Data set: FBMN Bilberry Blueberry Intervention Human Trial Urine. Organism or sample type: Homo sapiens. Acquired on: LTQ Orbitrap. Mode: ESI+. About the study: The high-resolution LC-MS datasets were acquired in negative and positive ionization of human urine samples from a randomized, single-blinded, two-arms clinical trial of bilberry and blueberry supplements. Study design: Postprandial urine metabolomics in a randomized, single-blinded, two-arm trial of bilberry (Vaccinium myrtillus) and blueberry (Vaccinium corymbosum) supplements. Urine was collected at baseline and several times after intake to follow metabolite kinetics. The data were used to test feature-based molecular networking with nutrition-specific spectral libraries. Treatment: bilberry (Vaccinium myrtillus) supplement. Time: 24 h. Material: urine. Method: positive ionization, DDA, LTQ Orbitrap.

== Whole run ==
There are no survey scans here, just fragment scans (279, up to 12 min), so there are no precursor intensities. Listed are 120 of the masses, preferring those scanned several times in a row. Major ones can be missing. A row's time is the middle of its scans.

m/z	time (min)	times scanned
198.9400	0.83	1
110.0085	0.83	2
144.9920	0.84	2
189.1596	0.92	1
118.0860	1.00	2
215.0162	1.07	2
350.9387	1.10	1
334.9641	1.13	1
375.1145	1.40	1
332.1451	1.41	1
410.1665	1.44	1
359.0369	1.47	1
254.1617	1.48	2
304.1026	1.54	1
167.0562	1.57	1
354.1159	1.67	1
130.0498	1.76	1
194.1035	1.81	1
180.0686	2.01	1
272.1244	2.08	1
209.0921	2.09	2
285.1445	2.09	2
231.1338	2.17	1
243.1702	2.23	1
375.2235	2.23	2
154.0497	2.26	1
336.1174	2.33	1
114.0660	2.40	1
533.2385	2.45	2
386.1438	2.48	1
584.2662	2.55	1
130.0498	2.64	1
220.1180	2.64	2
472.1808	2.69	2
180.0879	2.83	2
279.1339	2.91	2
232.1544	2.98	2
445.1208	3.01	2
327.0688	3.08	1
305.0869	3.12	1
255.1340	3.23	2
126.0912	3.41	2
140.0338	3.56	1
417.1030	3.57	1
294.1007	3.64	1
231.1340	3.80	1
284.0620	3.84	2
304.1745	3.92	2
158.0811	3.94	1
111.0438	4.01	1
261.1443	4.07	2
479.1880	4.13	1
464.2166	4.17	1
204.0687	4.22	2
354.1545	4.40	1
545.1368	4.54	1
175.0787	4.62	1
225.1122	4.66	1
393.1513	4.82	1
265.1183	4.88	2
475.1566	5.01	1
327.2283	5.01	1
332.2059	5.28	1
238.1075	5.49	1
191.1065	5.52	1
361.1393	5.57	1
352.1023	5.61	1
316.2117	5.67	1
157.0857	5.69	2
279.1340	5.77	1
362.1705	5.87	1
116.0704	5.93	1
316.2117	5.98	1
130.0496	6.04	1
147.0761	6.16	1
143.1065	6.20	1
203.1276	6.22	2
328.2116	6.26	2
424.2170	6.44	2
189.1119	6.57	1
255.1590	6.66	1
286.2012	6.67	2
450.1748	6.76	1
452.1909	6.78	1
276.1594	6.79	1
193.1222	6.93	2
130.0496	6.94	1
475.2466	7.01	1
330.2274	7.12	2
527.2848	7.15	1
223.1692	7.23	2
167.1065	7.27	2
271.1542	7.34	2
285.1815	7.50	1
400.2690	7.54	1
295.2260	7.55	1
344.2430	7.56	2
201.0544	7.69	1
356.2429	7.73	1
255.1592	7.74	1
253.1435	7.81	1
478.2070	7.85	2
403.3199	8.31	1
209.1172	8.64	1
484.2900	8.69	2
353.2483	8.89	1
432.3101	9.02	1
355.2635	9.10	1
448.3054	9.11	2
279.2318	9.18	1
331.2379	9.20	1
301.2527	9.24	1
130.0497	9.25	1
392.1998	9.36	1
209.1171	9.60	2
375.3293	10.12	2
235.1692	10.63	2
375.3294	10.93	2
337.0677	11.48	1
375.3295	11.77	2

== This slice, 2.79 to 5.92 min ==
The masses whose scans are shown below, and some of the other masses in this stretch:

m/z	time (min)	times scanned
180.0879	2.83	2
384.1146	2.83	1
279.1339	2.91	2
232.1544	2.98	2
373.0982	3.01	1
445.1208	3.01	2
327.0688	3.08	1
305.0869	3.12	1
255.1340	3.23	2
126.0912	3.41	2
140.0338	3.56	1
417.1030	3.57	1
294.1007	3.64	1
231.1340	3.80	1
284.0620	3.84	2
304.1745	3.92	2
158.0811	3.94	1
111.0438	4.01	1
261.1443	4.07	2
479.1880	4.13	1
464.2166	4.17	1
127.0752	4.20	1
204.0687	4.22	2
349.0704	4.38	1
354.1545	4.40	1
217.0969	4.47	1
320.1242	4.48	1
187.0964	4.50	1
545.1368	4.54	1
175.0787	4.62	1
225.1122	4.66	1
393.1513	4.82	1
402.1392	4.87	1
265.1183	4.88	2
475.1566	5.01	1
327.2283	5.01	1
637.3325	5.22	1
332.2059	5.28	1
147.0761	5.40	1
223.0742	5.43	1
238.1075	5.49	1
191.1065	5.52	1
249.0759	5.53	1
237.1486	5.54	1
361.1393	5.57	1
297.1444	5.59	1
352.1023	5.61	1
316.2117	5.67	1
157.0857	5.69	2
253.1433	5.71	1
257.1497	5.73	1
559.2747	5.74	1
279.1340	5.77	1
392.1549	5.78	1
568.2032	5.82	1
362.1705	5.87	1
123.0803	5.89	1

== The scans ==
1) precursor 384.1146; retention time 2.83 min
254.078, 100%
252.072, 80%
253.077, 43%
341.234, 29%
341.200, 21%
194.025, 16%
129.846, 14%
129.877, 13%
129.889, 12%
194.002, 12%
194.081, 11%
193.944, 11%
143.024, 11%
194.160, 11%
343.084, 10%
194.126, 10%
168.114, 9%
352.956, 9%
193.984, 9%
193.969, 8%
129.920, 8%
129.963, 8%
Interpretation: Tentatively S-N6-succinyladenosine, O=C(O)CC(Nc1ncnc2c1ncn2C1OC(CO)C(O)C1O)C(=O)O or a related isomer (C14H17N5O8, [M+H]+). Estimated probability 0.57.
Assigned peaks:
  253.077 = C6H13N4O7+ (loss of C8H5NO)
  252.072 = C9H10N5O4+ (loss of C5H8O4)
  194.081 = C10H12NO3+ (loss of C4H6N4O5)
Ranked candidates for C14H17N5O8 [M+H]+:
  S-N6-succinyladenosine, O=C(O)CC(Nc1ncnc2c1ncn2C1OC(CO)C(O)C1O)C(=O)O, p=0.43
  something else, p=0.57

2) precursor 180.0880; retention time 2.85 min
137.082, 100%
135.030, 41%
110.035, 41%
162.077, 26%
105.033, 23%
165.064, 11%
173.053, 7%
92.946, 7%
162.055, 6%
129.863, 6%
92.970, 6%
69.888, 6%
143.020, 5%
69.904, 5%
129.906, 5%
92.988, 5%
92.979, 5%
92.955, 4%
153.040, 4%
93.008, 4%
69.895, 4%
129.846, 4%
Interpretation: Tentatively CN(C)c1nc2nc[nH]c2c(=O)[nH]1 (C7H9N5O, [M+H]+). Estimated probability 0.58.
Assigned peaks:
  165.064 = C6H7N5O+•
  162.077 = C7H8N5+ (loss of H2O)
  137.082 = C6H9N4+ (loss of HNCO)
  135.030 = C5H3N4O+ (loss of C2H7N)
  110.035 = C4H4N3O+ (loss of C3H6N2)
  93.008 = C4HN2O+ (loss of C3H9N3)
Ranked candidates for C7H9N5O [M+H]+:
  CN(C)c1nc2nc[nH]c2c(=O)[nH]1, p=0.58
  6-(dimethylamino)-3,7-dihydropurin-2-one, CN(C)c1nc(=O)[nH]c2nc[nH]c12, p=0.04
  something else, p=0.38

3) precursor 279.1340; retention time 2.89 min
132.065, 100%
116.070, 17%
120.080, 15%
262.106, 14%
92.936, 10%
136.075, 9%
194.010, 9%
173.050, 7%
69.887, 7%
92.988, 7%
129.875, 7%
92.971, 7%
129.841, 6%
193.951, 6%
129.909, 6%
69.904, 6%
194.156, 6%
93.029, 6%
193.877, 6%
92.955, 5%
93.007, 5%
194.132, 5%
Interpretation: Likely formula C14H18N2O4 ([M+H]+, ion C14H19N2O4+). Estimated probability 0.74.
Assigned peaks:
  262.106 = C14H16NO4+ (loss of NH3)
  136.075 = C8H10NO+ (loss of C6H9NO3)
  132.065 = C5H10NO3+ (loss of C9H9NO)
  120.080 = C8H10N+ (loss of C6H9NO4)
  116.070 = C5H10NO2+ (loss of C9H9NO2)
Ranked candidates for C14H18N2O4 [M+H]+:
  NC(Cc1ccccc1)C(=O)N1CC(O)CC1C(=O)O, p=0.38
  alpha-ribazole, Cc1cc2ncn(C3OC(CO)C(O)C3O)c2cc1C, p=0.04
  something else, p=0.58

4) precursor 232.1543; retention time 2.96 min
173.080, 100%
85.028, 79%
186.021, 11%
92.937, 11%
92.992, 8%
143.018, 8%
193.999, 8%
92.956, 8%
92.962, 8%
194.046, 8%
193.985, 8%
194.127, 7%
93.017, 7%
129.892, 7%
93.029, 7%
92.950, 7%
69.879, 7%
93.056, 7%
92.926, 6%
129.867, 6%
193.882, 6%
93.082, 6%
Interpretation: The ion is C11H22NO4+. Estimated probability 0.98.
Assigned peaks:
  173.080 = C8H13O4+ (loss of C3H9N)
  93.017 = C2H5O4+ (loss of C9H17N)
  85.028 = C4H5O2+ (loss of C7H17NO2)

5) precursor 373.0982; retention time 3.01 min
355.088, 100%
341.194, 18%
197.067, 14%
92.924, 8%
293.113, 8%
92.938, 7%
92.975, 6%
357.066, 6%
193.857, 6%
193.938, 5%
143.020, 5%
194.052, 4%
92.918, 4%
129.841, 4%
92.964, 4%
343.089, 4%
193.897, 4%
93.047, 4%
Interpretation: Losses from the precursor: H2O to 355.088, C6H8O6 to 197.067. No formula scored well. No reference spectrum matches.

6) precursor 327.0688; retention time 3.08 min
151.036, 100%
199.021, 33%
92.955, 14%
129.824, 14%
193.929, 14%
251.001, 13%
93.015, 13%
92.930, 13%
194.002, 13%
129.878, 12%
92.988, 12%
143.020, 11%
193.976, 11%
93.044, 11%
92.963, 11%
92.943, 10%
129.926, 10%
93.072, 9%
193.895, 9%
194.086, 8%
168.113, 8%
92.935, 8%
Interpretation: Best ion formula, uncertain: C12H16NaO9+. A better scan would help confirm this.

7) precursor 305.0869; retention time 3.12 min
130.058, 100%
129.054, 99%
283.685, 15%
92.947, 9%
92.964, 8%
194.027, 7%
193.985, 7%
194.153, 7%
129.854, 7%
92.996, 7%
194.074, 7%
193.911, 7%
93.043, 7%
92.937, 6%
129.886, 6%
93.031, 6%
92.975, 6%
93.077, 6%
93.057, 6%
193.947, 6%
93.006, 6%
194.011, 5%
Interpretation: Best ion formula, uncertain: C12H17O9+. Another ion of the same compound would help confirm this. Much of the strong signal is not assigned to this ion.

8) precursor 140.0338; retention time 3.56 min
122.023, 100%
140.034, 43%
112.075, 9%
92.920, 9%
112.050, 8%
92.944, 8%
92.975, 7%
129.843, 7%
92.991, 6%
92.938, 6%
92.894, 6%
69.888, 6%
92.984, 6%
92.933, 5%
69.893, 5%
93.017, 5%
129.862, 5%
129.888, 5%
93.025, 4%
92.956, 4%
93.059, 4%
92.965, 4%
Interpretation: Best ion formula, uncertain: C6H6NO3+. Estimated probability 0.85.
Assigned peaks:
  140.034 = C6H6NO3+ (precursor)
  122.023 = C6H4NO2+ (loss of H2O)
Ranked candidates for C6H5NO3 [M+H]+:
  6-hydroxynicotinate, O=C(O)c1ccc(=O)[nH]c1, p=0.09
  2-oxo-1H-pyridine-3-carboxylic acid, O=C(O)c1ccc[nH]c1=O, p=0.05
  something else, p=0.86

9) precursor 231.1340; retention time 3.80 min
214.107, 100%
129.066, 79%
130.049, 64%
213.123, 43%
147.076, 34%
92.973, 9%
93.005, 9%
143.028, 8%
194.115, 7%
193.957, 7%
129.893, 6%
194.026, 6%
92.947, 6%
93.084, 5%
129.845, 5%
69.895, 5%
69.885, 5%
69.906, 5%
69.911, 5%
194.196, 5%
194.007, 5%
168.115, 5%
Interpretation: Likely formula C10H18N2O4 ([M+H]+, ion C10H19N2O4+). Estimated probability 0.90. Likely class: Carboxylic acids and derivatives.
Assigned peaks:
  214.107 = C10H16NO4+ (loss of NH3)
  213.123 = C10H17N2O3+ (loss of H2O)
  147.076 = C5H11N2O3+ (loss of C5H8O)
  130.049 = C5H8NO3+ (loss of C5H11NO)
  129.066 = C5H9N2O2+ (loss of C5H10O2)

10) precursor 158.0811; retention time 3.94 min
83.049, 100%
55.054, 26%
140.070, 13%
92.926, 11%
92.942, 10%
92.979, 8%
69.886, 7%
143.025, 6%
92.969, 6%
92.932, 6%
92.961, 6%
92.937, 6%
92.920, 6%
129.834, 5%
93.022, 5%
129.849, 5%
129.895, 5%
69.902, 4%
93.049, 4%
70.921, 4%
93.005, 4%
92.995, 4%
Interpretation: The ion is C7H12NO3+. Estimated probability 1.00.
Assigned peaks:
  140.070 = C7H10NO2+ (loss of H2O)
  83.049 = C5H7O+ (loss of C2H5NO2)
  55.054 = C4H7+ (loss of C3H5NO3)

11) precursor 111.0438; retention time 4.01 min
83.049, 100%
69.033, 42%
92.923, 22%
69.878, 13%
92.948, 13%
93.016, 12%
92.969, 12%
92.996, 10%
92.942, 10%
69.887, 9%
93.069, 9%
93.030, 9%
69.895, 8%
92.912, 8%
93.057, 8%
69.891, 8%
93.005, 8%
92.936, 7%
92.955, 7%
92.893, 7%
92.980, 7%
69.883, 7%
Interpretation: The ion is C6H7O2+. Estimated probability 0.91.
Assigned peaks:
  83.049 = C5H7O+ (loss of CO)
  69.033 = C4H5O+ (loss of C2H2O)

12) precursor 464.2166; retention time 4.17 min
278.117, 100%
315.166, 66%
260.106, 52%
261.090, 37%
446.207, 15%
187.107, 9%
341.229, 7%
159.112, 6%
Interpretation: Likely formula C18H33N5O7S ([M+H]+, ion C18H34N5O7S+). Estimated probability 0.96.
Assigned peaks:
  446.207 = C18H32N5O6S+ (loss of H2O)
  315.166 = C13H23N4O5+ (loss of C5H11NO2S)
  278.117 = C10H20N3O4S+ (loss of C8H14N2O3)
  261.090 = C10H17N2O4S+
  260.106 = C10H18N3O3S+
  187.107 = C8H15N2O3+
  159.112 = C7H15N2O2+

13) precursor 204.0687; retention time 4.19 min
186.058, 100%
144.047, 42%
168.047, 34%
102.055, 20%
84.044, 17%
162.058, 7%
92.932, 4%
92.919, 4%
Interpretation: Best ion formula, uncertain: C8H14NO3S+. Estimated probability 0.88.
Assigned peaks:
  186.058 = C8H12NO2S+ (loss of H2O)
  168.047 = C8H10NOS+ (loss of 2 H2O)
  162.058 = C6H12NO2S+ (loss of C2H2O)
  144.047 = C6H10NOS+ (loss of C2H4O2)
  102.055 = C4H8NO2+ (loss of C4H6OS)
  84.044 = C4H6NO+ (loss of C4H8O2S)

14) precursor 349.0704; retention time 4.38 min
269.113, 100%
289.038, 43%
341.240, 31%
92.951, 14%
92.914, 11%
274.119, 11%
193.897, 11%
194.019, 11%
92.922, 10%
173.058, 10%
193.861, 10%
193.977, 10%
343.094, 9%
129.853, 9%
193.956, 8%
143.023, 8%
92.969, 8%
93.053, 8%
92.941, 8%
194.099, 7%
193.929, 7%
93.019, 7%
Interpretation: Losses from the precursor: SO3 to 269.113. No formula scored well. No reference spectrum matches.

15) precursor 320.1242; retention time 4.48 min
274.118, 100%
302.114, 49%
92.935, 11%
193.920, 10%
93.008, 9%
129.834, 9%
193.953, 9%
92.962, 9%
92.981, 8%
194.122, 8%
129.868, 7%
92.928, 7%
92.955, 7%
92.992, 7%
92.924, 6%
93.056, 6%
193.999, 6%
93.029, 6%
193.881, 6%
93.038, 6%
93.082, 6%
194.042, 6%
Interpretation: Likely formula C15H17N3O5 ([M+H]+, ion C15H18N3O5+). Estimated probability 0.82.
Assigned peaks:
  274.118 = C14H16N3O3+ (loss of CH2O2)
  93.008 = C4HN2O+

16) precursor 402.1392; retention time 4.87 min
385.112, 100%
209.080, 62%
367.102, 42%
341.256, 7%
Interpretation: The ion is C17H24NO10+. Estimated probability 0.95.
Assigned peaks:
  385.112 = C17H21O10+ (loss of NH3)
  367.102 = C17H19O9+ (loss of H2O + NH3)
  209.080 = C11H13O4+ (loss of C6H11NO6)

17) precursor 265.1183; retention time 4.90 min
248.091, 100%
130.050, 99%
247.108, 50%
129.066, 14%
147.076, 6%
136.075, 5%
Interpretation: [M+H]+ of C13H16N2O4. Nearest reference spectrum Phenylacetylglutamine, NC(=O)CCC(NC(=O)Cc1ccccc1)C(=O)O; the fit is partial, so an isomer is as likely. (Carboxylic acids and derivatives).
Assigned peaks:
  248.091 = C13H14NO4+ (loss of NH3)
  247.108 = C13H15N2O3+ (loss of H2O)
  147.076 = C5H11N2O3+ (loss of C8H6O)
  136.075 = C8H10NO+ (loss of C5H7NO3)
  130.050 = C5H8NO3+ (loss of C8H9NO)
  129.066 = C5H9N2O2+ (loss of C8H8O2)

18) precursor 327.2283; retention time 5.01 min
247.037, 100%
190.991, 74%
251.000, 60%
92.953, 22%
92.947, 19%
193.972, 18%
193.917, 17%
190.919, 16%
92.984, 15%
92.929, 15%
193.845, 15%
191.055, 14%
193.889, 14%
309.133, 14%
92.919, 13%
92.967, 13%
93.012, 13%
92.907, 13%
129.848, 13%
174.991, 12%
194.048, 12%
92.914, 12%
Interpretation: No formula scored well. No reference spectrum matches.

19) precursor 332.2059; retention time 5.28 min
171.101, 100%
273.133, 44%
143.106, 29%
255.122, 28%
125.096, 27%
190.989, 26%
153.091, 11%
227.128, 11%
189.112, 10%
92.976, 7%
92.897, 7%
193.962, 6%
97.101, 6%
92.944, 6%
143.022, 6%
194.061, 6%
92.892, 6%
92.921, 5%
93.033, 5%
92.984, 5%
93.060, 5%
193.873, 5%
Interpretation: The ion is C16H30NO6+. Estimated probability 1.00.
Assigned peaks:
  273.133 = C13H21O6+ (loss of C3H9N)
  255.122 = C13H19O5+
  227.128 = C12H19O4+ (loss of C4H11NO2)
  189.112 = C9H17O4+ (loss of C7H13NO2)
  171.101 = C9H15O3+ (loss of C7H15NO3)
  153.091 = C9H13O2+ (loss of C7H17NO4)
  143.106 = C8H15O2+ (loss of C8H15NO4)
  125.096 = C8H13O+
  97.101 = C7H13+
  93.033 = C6H5O+

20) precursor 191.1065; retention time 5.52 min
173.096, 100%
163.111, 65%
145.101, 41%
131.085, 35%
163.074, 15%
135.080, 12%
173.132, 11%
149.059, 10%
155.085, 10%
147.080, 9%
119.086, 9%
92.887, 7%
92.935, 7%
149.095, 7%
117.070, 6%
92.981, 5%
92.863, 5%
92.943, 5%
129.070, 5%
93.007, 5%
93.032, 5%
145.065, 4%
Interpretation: The ion is C12H15O2+. Estimated probability 1.00.
Assigned peaks:
  173.096 = C12H13O+ (loss of H2O)
  163.111 = C11H15O+ (loss of CO)
  163.074 = C10H11O2+ (loss of C2H4)
  155.085 = C12H11+ (loss of 2 H2O)
  149.095 = C10H13O+ (loss of C2H2O)
  149.059 = C9H9O2+ (loss of C3H6)
  147.080 = C10H11O+ (loss of C2H4O)
  145.101 = C11H13+ (loss of CH2O2)
  145.065 = C10H9O+ (loss of C2H6O)
  135.080 = C9H11O+ (loss of C3H4O)
  131.085 = C10H11+ (loss of C2H4O2)
  129.070 = C10H9+ (loss of C2H6O2)
  119.086 = C9H11+ (loss of C3H4O2)
  117.070 = C9H9+ (loss of C3H6O2)

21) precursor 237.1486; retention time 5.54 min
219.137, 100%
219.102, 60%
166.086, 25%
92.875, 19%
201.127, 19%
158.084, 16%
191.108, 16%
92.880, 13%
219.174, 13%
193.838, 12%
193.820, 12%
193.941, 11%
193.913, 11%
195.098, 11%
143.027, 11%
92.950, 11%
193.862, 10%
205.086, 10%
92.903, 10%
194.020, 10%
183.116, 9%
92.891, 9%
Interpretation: The ion is C14H21O3+. Much of the strong signal is not assigned to this ion.

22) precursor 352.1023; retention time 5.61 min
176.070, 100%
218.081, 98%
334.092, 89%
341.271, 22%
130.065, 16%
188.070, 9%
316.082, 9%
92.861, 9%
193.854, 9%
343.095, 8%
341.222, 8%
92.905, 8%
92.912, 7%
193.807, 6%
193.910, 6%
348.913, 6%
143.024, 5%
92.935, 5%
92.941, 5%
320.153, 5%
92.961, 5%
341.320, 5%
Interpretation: Likely formula C16H17NO8 ([M+H]+, ion C16H18NO8+). Estimated probability 0.94.
Assigned peaks:
  334.092 = C16H16NO7+ (loss of H2O)
  218.081 = C12H12NO3+ (loss of C4H6O5)
  188.070 = C11H10NO2+ (loss of C5H8O6)
  176.070 = C10H10NO2+ (loss of C6H8O6)
  130.065 = C9H8N+
Ranked candidates for C16H17NO8 [M+H]+:
  O=C(O)Cc1cn(C2OC(C(=O)O)C(O)C(O)C2O)c2ccccc12 (in silico), p=0.17
  something else, p=0.83

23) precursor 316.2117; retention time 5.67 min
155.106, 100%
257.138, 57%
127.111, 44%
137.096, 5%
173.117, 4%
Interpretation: The ion is C16H30NO5+. Estimated probability 0.99.
Assigned peaks:
  257.138 = C13H21O5+ (loss of C3H9N)
  173.117 = C9H17O3+ (loss of C7H13NO2)
  155.106 = C9H15O2+ (loss of C7H15NO3)
  137.096 = C9H13O+ (loss of C7H17NO4)
  127.111 = C8H15O+ (loss of C8H15NO4)

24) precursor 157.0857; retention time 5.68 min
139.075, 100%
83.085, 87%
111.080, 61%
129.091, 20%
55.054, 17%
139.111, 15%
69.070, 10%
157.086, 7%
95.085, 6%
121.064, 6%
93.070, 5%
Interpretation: The ion is C8H13O3+. Estimated probability 1.00.
Assigned peaks:
  157.086 = C8H13O3+ (precursor)
  139.075 = C8H11O2+ (loss of H2O)
  129.091 = C7H13O2+ (loss of CO)
  121.064 = C8H9O+ (loss of 2 H2O)
  111.080 = C7H11O+ (loss of CH2O2)
  95.085 = C7H11+ (loss of CH2O3)
  93.070 = C7H9+ (loss of CH2O2 + H2O)
  83.085 = C6H11+ (loss of C2H2O3)
  69.070 = C5H9+ (loss of C3H4O3)
  55.054 = C4H7+ (loss of C4H6O3)

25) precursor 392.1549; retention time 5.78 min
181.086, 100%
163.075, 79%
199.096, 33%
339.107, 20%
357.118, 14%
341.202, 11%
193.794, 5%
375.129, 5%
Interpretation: Likely formula C16H22O10 ([M+NH4]+, ion C16H26NO10+). Estimated probability 0.97.
Assigned peaks:
  375.129 = C16H23O10+ (loss of NH3)
  357.118 = C16H21O9+ (loss of H2O + NH3)
  339.107 = C16H19O8+ (loss of 2 H2O + NH3)
  199.096 = C10H15O4+ (loss of C6H11NO6)
  181.086 = C10H13O3+
  163.075 = C10H11O2+

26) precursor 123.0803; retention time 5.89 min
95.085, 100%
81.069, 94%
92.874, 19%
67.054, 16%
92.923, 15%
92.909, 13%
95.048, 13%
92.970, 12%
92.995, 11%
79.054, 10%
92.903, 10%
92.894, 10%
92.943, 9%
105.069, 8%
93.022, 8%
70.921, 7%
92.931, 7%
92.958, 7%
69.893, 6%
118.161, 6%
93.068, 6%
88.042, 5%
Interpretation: The ion is C8H11O+. Estimated probability 0.98.
Assigned peaks:
  105.069 = C8H9+ (loss of H2O)
  95.085 = C7H11+ (loss of CO)
  95.048 = C6H7O+ (loss of C2H4)
  81.069 = C6H9+ (loss of C2H2O)
  79.054 = C6H7+ (loss of C2H4O)
  67.054 = C5H7+ (loss of C3H4O)

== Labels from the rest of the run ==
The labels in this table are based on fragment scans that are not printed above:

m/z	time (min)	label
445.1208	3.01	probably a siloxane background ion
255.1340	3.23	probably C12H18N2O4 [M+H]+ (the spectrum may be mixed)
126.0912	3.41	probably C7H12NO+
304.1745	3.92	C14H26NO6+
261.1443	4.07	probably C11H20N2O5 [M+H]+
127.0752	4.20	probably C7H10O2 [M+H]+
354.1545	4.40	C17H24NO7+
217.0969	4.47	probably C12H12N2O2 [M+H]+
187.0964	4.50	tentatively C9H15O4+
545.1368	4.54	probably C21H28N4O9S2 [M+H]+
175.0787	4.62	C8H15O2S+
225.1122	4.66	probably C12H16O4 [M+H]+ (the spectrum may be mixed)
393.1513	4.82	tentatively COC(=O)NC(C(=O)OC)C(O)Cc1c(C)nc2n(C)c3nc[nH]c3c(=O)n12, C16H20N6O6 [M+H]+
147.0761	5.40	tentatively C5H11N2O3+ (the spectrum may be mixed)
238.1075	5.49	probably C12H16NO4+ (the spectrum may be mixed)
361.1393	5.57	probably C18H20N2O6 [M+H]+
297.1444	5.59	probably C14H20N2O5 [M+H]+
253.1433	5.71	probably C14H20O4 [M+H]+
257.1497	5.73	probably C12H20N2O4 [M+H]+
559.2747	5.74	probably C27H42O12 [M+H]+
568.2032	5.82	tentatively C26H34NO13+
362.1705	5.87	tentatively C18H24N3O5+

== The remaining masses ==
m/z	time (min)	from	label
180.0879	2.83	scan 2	tentatively CN(C)c1nc2nc[nH]c2c(=O)[nH]1, C7H9N5O [M+H]+
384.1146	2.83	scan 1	tentatively S-N6-succinyladenosine or an isomer, C14H17N5O8 [M+H]+
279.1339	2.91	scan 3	probably C14H18N2O4 [M+H]+
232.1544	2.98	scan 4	C11H22NO4+
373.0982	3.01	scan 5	unassigned
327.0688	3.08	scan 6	tentatively C12H16NaO9+
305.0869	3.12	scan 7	tentatively C12H17O9+ (the spectrum may be mixed)
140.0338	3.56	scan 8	tentatively C6H6NO3+
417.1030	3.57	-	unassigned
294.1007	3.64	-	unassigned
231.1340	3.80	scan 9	probably C10H18N2O4 [M+H]+
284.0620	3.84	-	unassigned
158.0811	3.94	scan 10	C7H12NO3+
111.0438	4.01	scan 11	C6H7O2+
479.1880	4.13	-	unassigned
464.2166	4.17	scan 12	probably C18H33N5O7S [M+H]+
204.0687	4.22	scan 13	tentatively C8H14NO3S+
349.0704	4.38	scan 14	unassigned
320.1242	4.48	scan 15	probably C15H17N3O5 [M+H]+
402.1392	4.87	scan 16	C17H24NO10+
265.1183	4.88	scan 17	tentatively Phenylacetylglutamine or an isomer, C13H16N2O4 [M+H]+
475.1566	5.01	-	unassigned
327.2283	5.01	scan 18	unassigned
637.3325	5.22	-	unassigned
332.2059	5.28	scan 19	C16H30NO6+
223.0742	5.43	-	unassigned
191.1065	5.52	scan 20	C12H15O2+
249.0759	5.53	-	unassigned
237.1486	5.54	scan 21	probably C14H21O3+ (the spectrum may be mixed)
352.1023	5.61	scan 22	probably C16H17NO8 [M+H]+
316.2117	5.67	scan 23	C16H30NO5+
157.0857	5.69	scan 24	C8H13O3+
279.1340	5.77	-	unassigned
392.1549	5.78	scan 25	probably C16H22O10 [M+NH4]+
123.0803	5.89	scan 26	C8H11O+